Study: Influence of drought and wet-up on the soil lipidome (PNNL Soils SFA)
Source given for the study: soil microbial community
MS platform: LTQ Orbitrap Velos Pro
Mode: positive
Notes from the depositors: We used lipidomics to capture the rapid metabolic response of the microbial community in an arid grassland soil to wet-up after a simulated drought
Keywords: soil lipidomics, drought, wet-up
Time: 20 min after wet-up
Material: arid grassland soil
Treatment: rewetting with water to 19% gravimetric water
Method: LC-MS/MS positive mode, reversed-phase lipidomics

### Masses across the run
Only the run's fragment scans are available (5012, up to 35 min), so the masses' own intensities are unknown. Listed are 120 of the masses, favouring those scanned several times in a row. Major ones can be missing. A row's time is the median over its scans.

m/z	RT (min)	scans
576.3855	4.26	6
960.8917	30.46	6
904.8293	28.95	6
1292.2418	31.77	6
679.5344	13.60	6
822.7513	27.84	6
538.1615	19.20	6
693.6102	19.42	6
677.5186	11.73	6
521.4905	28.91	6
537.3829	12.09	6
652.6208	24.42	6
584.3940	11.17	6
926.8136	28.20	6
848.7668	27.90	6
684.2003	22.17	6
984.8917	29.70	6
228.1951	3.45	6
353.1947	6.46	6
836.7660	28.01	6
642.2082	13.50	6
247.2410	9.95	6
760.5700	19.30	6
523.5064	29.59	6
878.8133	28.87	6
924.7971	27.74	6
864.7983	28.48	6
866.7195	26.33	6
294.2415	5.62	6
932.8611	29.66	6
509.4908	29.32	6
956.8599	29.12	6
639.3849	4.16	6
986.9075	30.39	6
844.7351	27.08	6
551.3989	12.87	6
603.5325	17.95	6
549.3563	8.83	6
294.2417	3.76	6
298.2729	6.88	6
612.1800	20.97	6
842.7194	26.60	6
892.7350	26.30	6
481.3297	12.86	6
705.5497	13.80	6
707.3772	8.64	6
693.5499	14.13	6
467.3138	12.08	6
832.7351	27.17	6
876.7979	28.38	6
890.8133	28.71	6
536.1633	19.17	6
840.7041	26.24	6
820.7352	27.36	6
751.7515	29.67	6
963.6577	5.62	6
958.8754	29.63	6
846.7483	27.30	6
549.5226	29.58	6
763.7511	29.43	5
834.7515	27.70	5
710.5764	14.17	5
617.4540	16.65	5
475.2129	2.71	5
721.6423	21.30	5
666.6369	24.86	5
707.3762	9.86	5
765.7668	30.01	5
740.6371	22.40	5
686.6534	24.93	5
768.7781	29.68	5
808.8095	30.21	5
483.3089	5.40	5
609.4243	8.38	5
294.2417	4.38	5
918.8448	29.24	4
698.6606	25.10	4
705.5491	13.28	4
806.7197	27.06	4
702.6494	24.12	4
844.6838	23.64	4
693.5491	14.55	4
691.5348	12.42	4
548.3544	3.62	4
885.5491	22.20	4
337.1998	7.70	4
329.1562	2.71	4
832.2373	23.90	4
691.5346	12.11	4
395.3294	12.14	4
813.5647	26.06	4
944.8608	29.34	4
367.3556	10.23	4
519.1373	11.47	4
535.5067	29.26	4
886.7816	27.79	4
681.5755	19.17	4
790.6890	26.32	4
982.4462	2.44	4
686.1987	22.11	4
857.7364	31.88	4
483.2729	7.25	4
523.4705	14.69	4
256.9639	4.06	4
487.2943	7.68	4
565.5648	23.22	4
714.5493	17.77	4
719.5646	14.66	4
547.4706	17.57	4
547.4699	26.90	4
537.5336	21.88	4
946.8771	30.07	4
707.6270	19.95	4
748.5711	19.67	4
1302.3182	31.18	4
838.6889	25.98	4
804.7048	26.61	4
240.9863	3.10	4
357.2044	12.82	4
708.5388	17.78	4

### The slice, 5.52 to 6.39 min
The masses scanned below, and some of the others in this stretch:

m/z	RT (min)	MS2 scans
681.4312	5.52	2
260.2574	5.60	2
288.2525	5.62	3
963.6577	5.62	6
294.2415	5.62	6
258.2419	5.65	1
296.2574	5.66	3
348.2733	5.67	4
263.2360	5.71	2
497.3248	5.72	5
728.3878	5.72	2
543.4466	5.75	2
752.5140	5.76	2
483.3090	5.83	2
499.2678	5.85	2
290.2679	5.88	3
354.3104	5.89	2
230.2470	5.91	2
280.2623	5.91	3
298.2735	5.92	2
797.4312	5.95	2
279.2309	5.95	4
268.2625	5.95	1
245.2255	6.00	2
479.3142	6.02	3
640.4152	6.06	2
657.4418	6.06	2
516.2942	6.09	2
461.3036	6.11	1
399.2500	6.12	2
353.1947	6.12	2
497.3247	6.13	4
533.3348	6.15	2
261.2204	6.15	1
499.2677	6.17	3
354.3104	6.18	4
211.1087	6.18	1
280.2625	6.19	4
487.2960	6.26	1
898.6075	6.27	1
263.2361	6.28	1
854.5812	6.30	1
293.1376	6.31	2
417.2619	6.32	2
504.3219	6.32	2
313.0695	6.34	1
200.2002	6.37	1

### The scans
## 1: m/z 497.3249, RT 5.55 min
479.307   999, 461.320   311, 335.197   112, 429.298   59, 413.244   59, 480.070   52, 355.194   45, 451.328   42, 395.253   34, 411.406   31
The ion is C31H45O5+. A better scan would help confirm this.

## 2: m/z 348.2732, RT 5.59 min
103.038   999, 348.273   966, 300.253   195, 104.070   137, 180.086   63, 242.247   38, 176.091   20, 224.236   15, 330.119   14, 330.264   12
Best ion formula, uncertain: C18H38NO5+. Estimated probability 0.50.
Peak formulas, by exact mass: 103.038: C4H7O3+ | 104.070: C4H10NO2+ | 180.086: C6H14NO5+ | 300.253: C17H34NO3+ | 348.273: C18H38NO5+ precursor

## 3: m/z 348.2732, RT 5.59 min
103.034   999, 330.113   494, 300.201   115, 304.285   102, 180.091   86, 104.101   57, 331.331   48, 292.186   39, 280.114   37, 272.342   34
Best ion formula, uncertain: C18H38NO5+. A better scan would help confirm this. Much of the strong signal is not assigned to this ion.

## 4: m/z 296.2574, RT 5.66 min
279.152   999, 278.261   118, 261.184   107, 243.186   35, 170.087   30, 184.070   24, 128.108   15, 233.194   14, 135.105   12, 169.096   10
The ion is C18H34NO2+. A better scan would help confirm this. Much of the strong signal is not assigned to this ion.

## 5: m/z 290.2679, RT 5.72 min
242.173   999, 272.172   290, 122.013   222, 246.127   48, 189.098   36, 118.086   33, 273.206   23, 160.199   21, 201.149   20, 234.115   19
Best ion formula, uncertain: C16H36NO3+. A better scan would help confirm this. Much of the strong signal is not assigned to this ion.

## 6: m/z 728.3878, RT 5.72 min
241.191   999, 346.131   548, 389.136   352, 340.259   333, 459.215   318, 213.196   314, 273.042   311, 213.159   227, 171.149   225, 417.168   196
Small ions: 171.149 C9H19N2O+.

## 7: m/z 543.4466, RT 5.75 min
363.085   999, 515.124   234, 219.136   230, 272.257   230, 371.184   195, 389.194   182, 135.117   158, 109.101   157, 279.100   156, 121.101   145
Small ions: 135.117 C10H15+, 121.101 C9H13+, 109.101 C8H13+.

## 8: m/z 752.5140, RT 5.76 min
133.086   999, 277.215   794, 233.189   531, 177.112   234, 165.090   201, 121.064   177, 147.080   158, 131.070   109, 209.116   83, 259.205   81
[M+NH4]+ of C38H70O13; a weak lead is CC(C)(C)CC(C)(C)c1ccc(OCCOCCOCCOCCOCCOCCOCCOCCOCCOCCOCCOCCO)cc1 or something close to it. Estimated probability 0.51.
Peak formulas, by exact mass: 121.064: C8H9O+ | 131.070: C6H11O3+ | 133.086: C6H13O3+ | 147.080: C10H11O+ | 165.090: C10H13O2+ | 177.112: C8H17O4+ | 209.116: C12H17O3+ | 233.189: C16H25O+ | 259.205: C18H27O+ | 277.215: C18H29O2+
Chance of each structure for C38H70O13 [M+NH4]+: 0.42 CC(C)(C)CC(C)(C)c1ccc(OCCOCCOCCOCCOCCOCCOCCOCCOCCOCCOCCOCCO)cc1 | 0.17 CCCCCCCCc1ccc(OCCOCCOCCOCCOCCOCCOCCOCCOCCOCCOCCOCCO)cc1 | 0.41 something else

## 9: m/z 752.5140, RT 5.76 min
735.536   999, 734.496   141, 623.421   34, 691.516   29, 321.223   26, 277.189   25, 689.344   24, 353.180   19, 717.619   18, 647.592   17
The ion is C38H74NO13+. A better scan would help confirm this. Much of the strong signal is not assigned to this ion.

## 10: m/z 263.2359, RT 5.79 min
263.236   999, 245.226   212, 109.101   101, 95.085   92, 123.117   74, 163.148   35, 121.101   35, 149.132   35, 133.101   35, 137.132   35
The ion is C18H31O+. Estimated probability 1.00.
Peak formulas, by exact mass: 95.085: C7H11+ | 109.101: C8H13+ | 121.101: C9H13+ | 123.117: C9H15+ | 133.101: C10H13+ | 137.132: C10H17+ | 149.132: C11H17+ | 163.148: C12H19+ | 245.226: C18H29+ | 263.236: C18H31O+ precursor

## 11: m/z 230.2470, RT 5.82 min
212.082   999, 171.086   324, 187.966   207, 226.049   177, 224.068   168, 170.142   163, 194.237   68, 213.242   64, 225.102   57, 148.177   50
Best ion formula, uncertain: C14H32NO+. Much of the strong signal is not assigned to this ion.

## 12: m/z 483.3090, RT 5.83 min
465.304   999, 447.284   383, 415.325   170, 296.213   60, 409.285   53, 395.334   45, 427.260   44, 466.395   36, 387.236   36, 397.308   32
The ion is C30H43O5+. A better scan would help confirm this.

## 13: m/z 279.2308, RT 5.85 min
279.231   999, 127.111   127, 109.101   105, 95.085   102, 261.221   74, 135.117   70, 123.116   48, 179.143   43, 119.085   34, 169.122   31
The ion is C18H31O2+. Estimated probability 1.00. Class: Fatty Acyls.
Peak formulas, by exact mass: 95.085: C7H11+ | 109.101: C8H13+ | 119.085: C9H11+ | 123.116: C9H15+ | 127.111: C8H15O+ | 135.117: C10H15+ | 169.122: C10H17O2+ | 179.143: C12H19O+ | 261.221: C18H29O+ | 279.231: C18H31O2+ precursor

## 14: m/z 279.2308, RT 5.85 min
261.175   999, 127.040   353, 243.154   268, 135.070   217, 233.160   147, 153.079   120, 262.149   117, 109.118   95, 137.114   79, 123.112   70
The ion is C18H31O2+. A better scan would help confirm this. Much of the strong signal is not assigned to this ion.

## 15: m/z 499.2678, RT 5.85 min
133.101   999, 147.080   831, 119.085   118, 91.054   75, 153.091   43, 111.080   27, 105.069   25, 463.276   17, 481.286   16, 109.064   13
Best ion formula, uncertain: C29H39O7+. Estimated probability 0.63.
Peak formulas, by exact mass: 91.054: C7H7+ | 119.085: C9H11+ | 133.101: C10H13+ | 147.080: C10H11O+ | 153.091: C9H13O2+

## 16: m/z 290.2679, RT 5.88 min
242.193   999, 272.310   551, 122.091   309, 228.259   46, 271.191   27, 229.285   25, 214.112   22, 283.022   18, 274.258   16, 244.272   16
Best ion formula, uncertain: C16H36NO3+. A better scan would help confirm this. Much of the strong signal is not assigned to this ion.

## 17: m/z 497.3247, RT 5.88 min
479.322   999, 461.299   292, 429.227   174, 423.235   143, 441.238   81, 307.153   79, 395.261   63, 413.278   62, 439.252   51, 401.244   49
The ion is C31H45O5+. A better scan would help confirm this. Much of the strong signal is not assigned to this ion.

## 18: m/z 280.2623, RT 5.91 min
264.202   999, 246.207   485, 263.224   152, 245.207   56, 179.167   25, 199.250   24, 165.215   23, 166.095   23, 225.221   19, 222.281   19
Best ion formula, uncertain: C18H34NO+. Much of the strong signal is not assigned to this ion.

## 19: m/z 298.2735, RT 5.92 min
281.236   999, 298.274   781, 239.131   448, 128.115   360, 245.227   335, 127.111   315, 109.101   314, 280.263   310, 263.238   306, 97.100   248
Best ion formula, uncertain: C18H36NO2+.

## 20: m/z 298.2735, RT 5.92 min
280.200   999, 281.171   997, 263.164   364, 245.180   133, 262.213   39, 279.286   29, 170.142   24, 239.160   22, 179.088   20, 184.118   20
Best ion formula, uncertain: C18H36NO2+. A better scan would help confirm this. Much of the strong signal is not assigned to this ion.

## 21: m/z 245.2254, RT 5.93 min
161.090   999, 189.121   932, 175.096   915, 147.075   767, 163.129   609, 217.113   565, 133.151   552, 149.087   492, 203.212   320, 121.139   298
Best ion formula, uncertain: C18H29+. This ion alone may not settle the call. Much of the strong signal is not assigned to this ion.

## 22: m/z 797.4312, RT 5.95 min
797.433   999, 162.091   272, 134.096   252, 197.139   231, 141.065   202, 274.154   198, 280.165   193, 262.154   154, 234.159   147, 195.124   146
Small ions: 141.065 C6H9N2O2+, 134.096 C9H12N+.

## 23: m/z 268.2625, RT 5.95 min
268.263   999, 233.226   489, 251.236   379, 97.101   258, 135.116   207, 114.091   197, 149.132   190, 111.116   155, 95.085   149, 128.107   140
A weak lead: FA 17:1 amide, C17H33NO, [M+H]+. Estimated probability 0.57.
Peak formulas, by exact mass: 95.085: C7H11+ | 97.101: C7H13+ | 111.116: C8H15+ | 114.091: C6H12NO+ | 128.107: C7H14NO+ | 135.116: C10H15+ | 233.226: C17H29+ | 251.236: C17H31O+ | 268.263: C17H34NO+ precursor

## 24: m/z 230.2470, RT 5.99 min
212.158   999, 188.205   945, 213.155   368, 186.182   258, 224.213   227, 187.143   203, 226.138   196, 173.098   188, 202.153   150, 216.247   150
The ion is C14H32NO+. Much of the strong signal is not assigned to this ion.

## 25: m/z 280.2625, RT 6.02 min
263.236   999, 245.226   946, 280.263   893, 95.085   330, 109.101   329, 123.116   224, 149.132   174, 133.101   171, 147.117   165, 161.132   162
C18H34NO+; most likely C18H33NO as [M+H]+. No structure assigned. Estimated probability 0.87. Class: Fatty Acyls.
Peak formulas, by exact mass: 95.085: C7H11+ | 109.101: C8H13+ | 123.116: C9H15+ | 133.101: C10H13+ | 147.117: C11H15+ | 149.132: C11H17+ | 245.226: C18H29+ | 263.236: C18H31O+ | 280.263: C18H34NO+ precursor

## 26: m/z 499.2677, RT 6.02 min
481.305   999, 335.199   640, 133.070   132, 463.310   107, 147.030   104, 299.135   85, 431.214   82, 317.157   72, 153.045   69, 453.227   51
Best ion formula, uncertain: C29H39O7+. Much of the strong signal is not assigned to this ion.

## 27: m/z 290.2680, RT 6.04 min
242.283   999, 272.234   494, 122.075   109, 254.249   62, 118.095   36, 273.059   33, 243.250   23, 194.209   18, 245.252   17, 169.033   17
Best ion formula, uncertain: C16H36NO3+. A better scan would help confirm this.

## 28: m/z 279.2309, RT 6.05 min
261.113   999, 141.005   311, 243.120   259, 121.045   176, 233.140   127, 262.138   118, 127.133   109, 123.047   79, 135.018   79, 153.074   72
The ion is C18H31O2+. A better scan would help confirm this. Much of the strong signal is not assigned to this ion.

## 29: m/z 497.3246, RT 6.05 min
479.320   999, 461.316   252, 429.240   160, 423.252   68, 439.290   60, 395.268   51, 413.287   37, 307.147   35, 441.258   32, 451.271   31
The ion is C31H45O5+. A better scan would help confirm this.

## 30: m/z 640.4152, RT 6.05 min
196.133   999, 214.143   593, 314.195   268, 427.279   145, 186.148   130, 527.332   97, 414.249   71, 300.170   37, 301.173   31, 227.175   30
[M+H]+ of Enniatin B (C33H57N3O9); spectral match. CC(C)C1OC(=O)C(C(C)C)N(C)C(=O)C(C(C)C)OC(=O)C(C(C)C)N(C)C(=O)C(C(C)C)OC(=O)C(C(C)C)N(C)C1=O.
Peak formulas, by exact mass: 186.148: C10H20NO2+ | 196.133: C11H18NO2+ | 214.143: C11H20NO3+ | 314.195: C16H28NO5+ | 414.249: C21H36NO7+ | 427.279: C22H39N2O6+ | 527.332: C27H47N2O8+

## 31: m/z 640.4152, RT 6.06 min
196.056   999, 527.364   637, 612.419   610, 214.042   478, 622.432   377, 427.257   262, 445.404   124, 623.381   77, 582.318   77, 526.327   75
[M+H]+ of C33H57N3O9; best candidate, uncertain: Enniatin B, CC(C)C1OC(=O)C(C(C)C)N(C)C(=O)C(C(C)C)OC(=O)C(C(C)C)N(C)C(=O)C(C(C)C)OC(=O)C(C(C)C)N(C)C1=O. A better scan would help confirm this. Estimated probability 0.59.
Peak formulas, by exact mass: 196.056: C4H10N3O6+ | 445.404: C30H53O2+ | 526.327: C30H44N3O5+ | 612.419: C32H58N3O8+
Chance of each structure for C33H57N3O9 [M+H]+: 0.59 Enniatin B, CC(C)C1OC(=O)C(C(C)C)N(C)C(=O)C(C(C)C)OC(=O)C(C(C)C)N(C)C(=O)C(C(C)C)OC(=O)C(C(C)C)N(C)C1=O | 0.05 CCC(C)C1OC(=O)C(C(C)C)NC(=O)C(C(C)C)OC(=O)C(C(C)C)N(C)C(=O)C(C(C)C)OC(=O)C(C(C)C)N(C)C1=O | 0.05 CCCC1OC(=O)C(C(C)C)N(C)C(=O)C(CCC)OC(=O)C(C(C)C)N(C)C(=O)C(CCC)OC(=O)C(C(C)C)N(C)C1=O | 0.31 something else

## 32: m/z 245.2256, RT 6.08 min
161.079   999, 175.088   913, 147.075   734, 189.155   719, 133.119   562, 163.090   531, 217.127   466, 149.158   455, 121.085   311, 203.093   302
The ion is C18H29+. A better scan would help confirm this. Much of the strong signal is not assigned to this ion.

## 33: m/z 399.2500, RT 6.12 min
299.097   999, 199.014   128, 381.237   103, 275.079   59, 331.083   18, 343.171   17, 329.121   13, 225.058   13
Best ion formula, uncertain: C18H40O7P+. A better scan would help confirm this. Much of the strong signal is not assigned to this ion.

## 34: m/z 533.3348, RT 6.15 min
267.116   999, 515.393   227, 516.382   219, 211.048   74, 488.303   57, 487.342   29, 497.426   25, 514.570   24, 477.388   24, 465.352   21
The ion is C24H55O8P2+. A better scan would help confirm this.

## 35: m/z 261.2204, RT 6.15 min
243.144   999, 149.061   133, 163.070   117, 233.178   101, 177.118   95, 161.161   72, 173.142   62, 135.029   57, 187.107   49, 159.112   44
The ion is C18H29O+. A better scan would help confirm this. Much of the strong signal is not assigned to this ion.

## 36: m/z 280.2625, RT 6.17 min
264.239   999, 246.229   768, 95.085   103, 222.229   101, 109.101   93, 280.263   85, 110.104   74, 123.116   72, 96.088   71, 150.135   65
The ion is C18H34NO+. A better scan would help confirm this. Much of the strong signal is not assigned to this ion.

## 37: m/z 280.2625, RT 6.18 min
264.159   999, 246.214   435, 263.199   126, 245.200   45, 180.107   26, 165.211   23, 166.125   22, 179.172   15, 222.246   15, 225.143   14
The ion is C18H34NO+. A better scan would help confirm this. Much of the strong signal is not assigned to this ion.

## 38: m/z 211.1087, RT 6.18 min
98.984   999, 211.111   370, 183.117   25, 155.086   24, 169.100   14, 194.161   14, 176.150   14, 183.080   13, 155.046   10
[M+H]+ of C8H19O4P; a weak lead is Di-n-butyl phosphate, CCCCOP(=O)(O)OCCCC or something close to it. Estimated probability 0.60. Class: Organic phosphoric acids and derivatives.
Peak formulas, by exact mass: 98.984: H4O4P+ | 211.111: C8H20O4P+ precursor
Chance of each structure for C8H19O4P [M+H]+: 0.46 Di-n-butyl phosphate, CCCCOP(=O)(O)OCCCC | 0.09 bis(2-methylpropyl) hydrogen phosphate, CC(C)COP(=O)(O)OCC(C)C | 0.45 something else

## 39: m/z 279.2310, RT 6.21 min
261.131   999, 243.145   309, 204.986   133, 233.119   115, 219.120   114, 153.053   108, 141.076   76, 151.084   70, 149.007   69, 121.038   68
The ion is C18H31O2+. A better scan would help confirm this. Much of the strong signal is not assigned to this ion.

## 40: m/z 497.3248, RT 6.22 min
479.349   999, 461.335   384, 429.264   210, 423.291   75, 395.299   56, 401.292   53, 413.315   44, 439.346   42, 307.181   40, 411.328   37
The ion is C31H45O5+. A better scan would help confirm this. Much of the strong signal is not assigned to this ion.

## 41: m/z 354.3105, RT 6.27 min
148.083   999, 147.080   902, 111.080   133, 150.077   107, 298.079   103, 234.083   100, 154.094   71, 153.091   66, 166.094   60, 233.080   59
Small ions: 150.077 C6H8N5+, 111.080 C7H11O+.

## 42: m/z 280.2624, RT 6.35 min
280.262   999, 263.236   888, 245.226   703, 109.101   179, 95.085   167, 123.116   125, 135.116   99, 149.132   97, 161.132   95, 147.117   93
The ion is C18H34NO+. Estimated probability 1.00.
Peak formulas, by exact mass: 95.085: C7H11+ | 109.101: C8H13+ | 123.116: C9H15+ | 135.116: C10H15+ | 147.117: C11H15+ | 149.132: C11H17+ | 245.226: C18H29+ | 263.236: C18H31O+ | 280.262: C18H34NO+ precursor

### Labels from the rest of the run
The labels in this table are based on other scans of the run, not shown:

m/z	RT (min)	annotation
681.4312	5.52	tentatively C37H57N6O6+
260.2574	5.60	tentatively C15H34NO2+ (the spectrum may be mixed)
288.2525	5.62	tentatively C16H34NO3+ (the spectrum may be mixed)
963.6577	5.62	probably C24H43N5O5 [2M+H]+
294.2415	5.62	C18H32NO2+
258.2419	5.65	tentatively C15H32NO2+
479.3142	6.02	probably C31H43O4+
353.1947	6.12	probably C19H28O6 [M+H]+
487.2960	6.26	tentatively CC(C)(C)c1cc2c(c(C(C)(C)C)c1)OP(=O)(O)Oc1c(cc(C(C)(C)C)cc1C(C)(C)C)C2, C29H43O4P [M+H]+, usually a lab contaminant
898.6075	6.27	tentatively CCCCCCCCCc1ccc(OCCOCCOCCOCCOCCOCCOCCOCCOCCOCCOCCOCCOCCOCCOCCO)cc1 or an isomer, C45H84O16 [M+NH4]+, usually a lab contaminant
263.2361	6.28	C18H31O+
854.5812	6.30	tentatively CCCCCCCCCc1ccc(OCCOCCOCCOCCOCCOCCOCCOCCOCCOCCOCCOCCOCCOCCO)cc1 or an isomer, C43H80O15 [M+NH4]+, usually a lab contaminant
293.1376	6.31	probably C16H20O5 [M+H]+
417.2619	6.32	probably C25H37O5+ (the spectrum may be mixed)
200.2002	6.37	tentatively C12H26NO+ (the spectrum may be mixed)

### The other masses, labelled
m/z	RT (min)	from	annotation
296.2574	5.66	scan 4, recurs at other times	probably C18H34NO2+ (the spectrum may be mixed) (perhaps background, or a peak's tail)
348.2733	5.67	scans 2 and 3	tentatively C18H38NO5+
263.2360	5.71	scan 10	C18H31O+
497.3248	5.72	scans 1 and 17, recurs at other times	probably C31H45O5+ (perhaps background, or a peak's tail)
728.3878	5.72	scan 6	no label
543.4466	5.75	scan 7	no label
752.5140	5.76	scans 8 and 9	tentatively CC(C)(C)CC(C)(C)c1ccc(OCCOCCOCCOCCOCCOCCOCCOCCOCCOCCOCCOCCO)cc1 or an isomer, C38H70O13 [M+NH4]+, usually a lab contaminant
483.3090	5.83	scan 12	probably C30H43O5+
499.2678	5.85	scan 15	tentatively C29H39O7+
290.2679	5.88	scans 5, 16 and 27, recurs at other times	tentatively C16H36NO3+ (the spectrum may be mixed) (perhaps background, or a peak's tail)
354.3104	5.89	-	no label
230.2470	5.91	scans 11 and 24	tentatively C14H32NO+ (the spectrum may be mixed)
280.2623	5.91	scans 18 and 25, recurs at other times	probably C18H33NO [M+H]+ (perhaps background, or a peak's tail)
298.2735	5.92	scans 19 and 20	tentatively C18H36NO2+
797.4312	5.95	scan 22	no label
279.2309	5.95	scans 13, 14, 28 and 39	C18H31O2+
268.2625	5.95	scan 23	tentatively FA 17:1 amide, C17H33NO [M+H]+, usually a lab contaminant
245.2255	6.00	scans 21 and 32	tentatively C18H29+ (the spectrum may be mixed)
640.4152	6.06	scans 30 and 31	putatively Enniatin B, C33H57N3O9 [M+H]+
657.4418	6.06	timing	probably [M+NH4]+ of the molecule that gives 640.4152 (putatively Enniatin B)
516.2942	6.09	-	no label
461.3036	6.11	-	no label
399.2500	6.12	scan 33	tentatively C18H40O7P+ (the spectrum may be mixed)
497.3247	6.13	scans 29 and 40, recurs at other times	probably C31H45O5+ (perhaps background, or a peak's tail)
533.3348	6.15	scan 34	probably C24H55O8P2+
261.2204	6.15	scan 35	probably C18H29O+ (the spectrum may be mixed)
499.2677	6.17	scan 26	tentatively C29H39O7+ (the spectrum may be mixed)
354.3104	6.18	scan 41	no label
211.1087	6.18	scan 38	tentatively Di-n-butyl phosphate or an isomer, C8H19O4P [M+H]+, usually a lab contaminant
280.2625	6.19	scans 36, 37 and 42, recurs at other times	probably C18H34NO+ (the spectrum may be mixed) (perhaps background, or a peak's tail)
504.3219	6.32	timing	probably [M+NH4]+ of the molecule that gives 487.2960 (C29H43O4P), usually a lab contaminant
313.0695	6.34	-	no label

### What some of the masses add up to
- At 6.06 min, 2 masses probably come from one molecule, putatively Enniatin B (C33H57N3O9): 640.4152 [M+H]+ and 657.4418 [M+NH4]+.
- At 6.26 min, 2 masses probably come from one molecule, tentatively CC(C)(C)c1cc2c(c(C(C)(C)C)c1)OP(=O)(O)Oc1c(cc(C(C)(C)C)cc1C(C)(C)C)C2 (C29H43O4P), usually a lab contaminant: 487.2960 [M+H]+ and 504.3219 [M+NH4]+.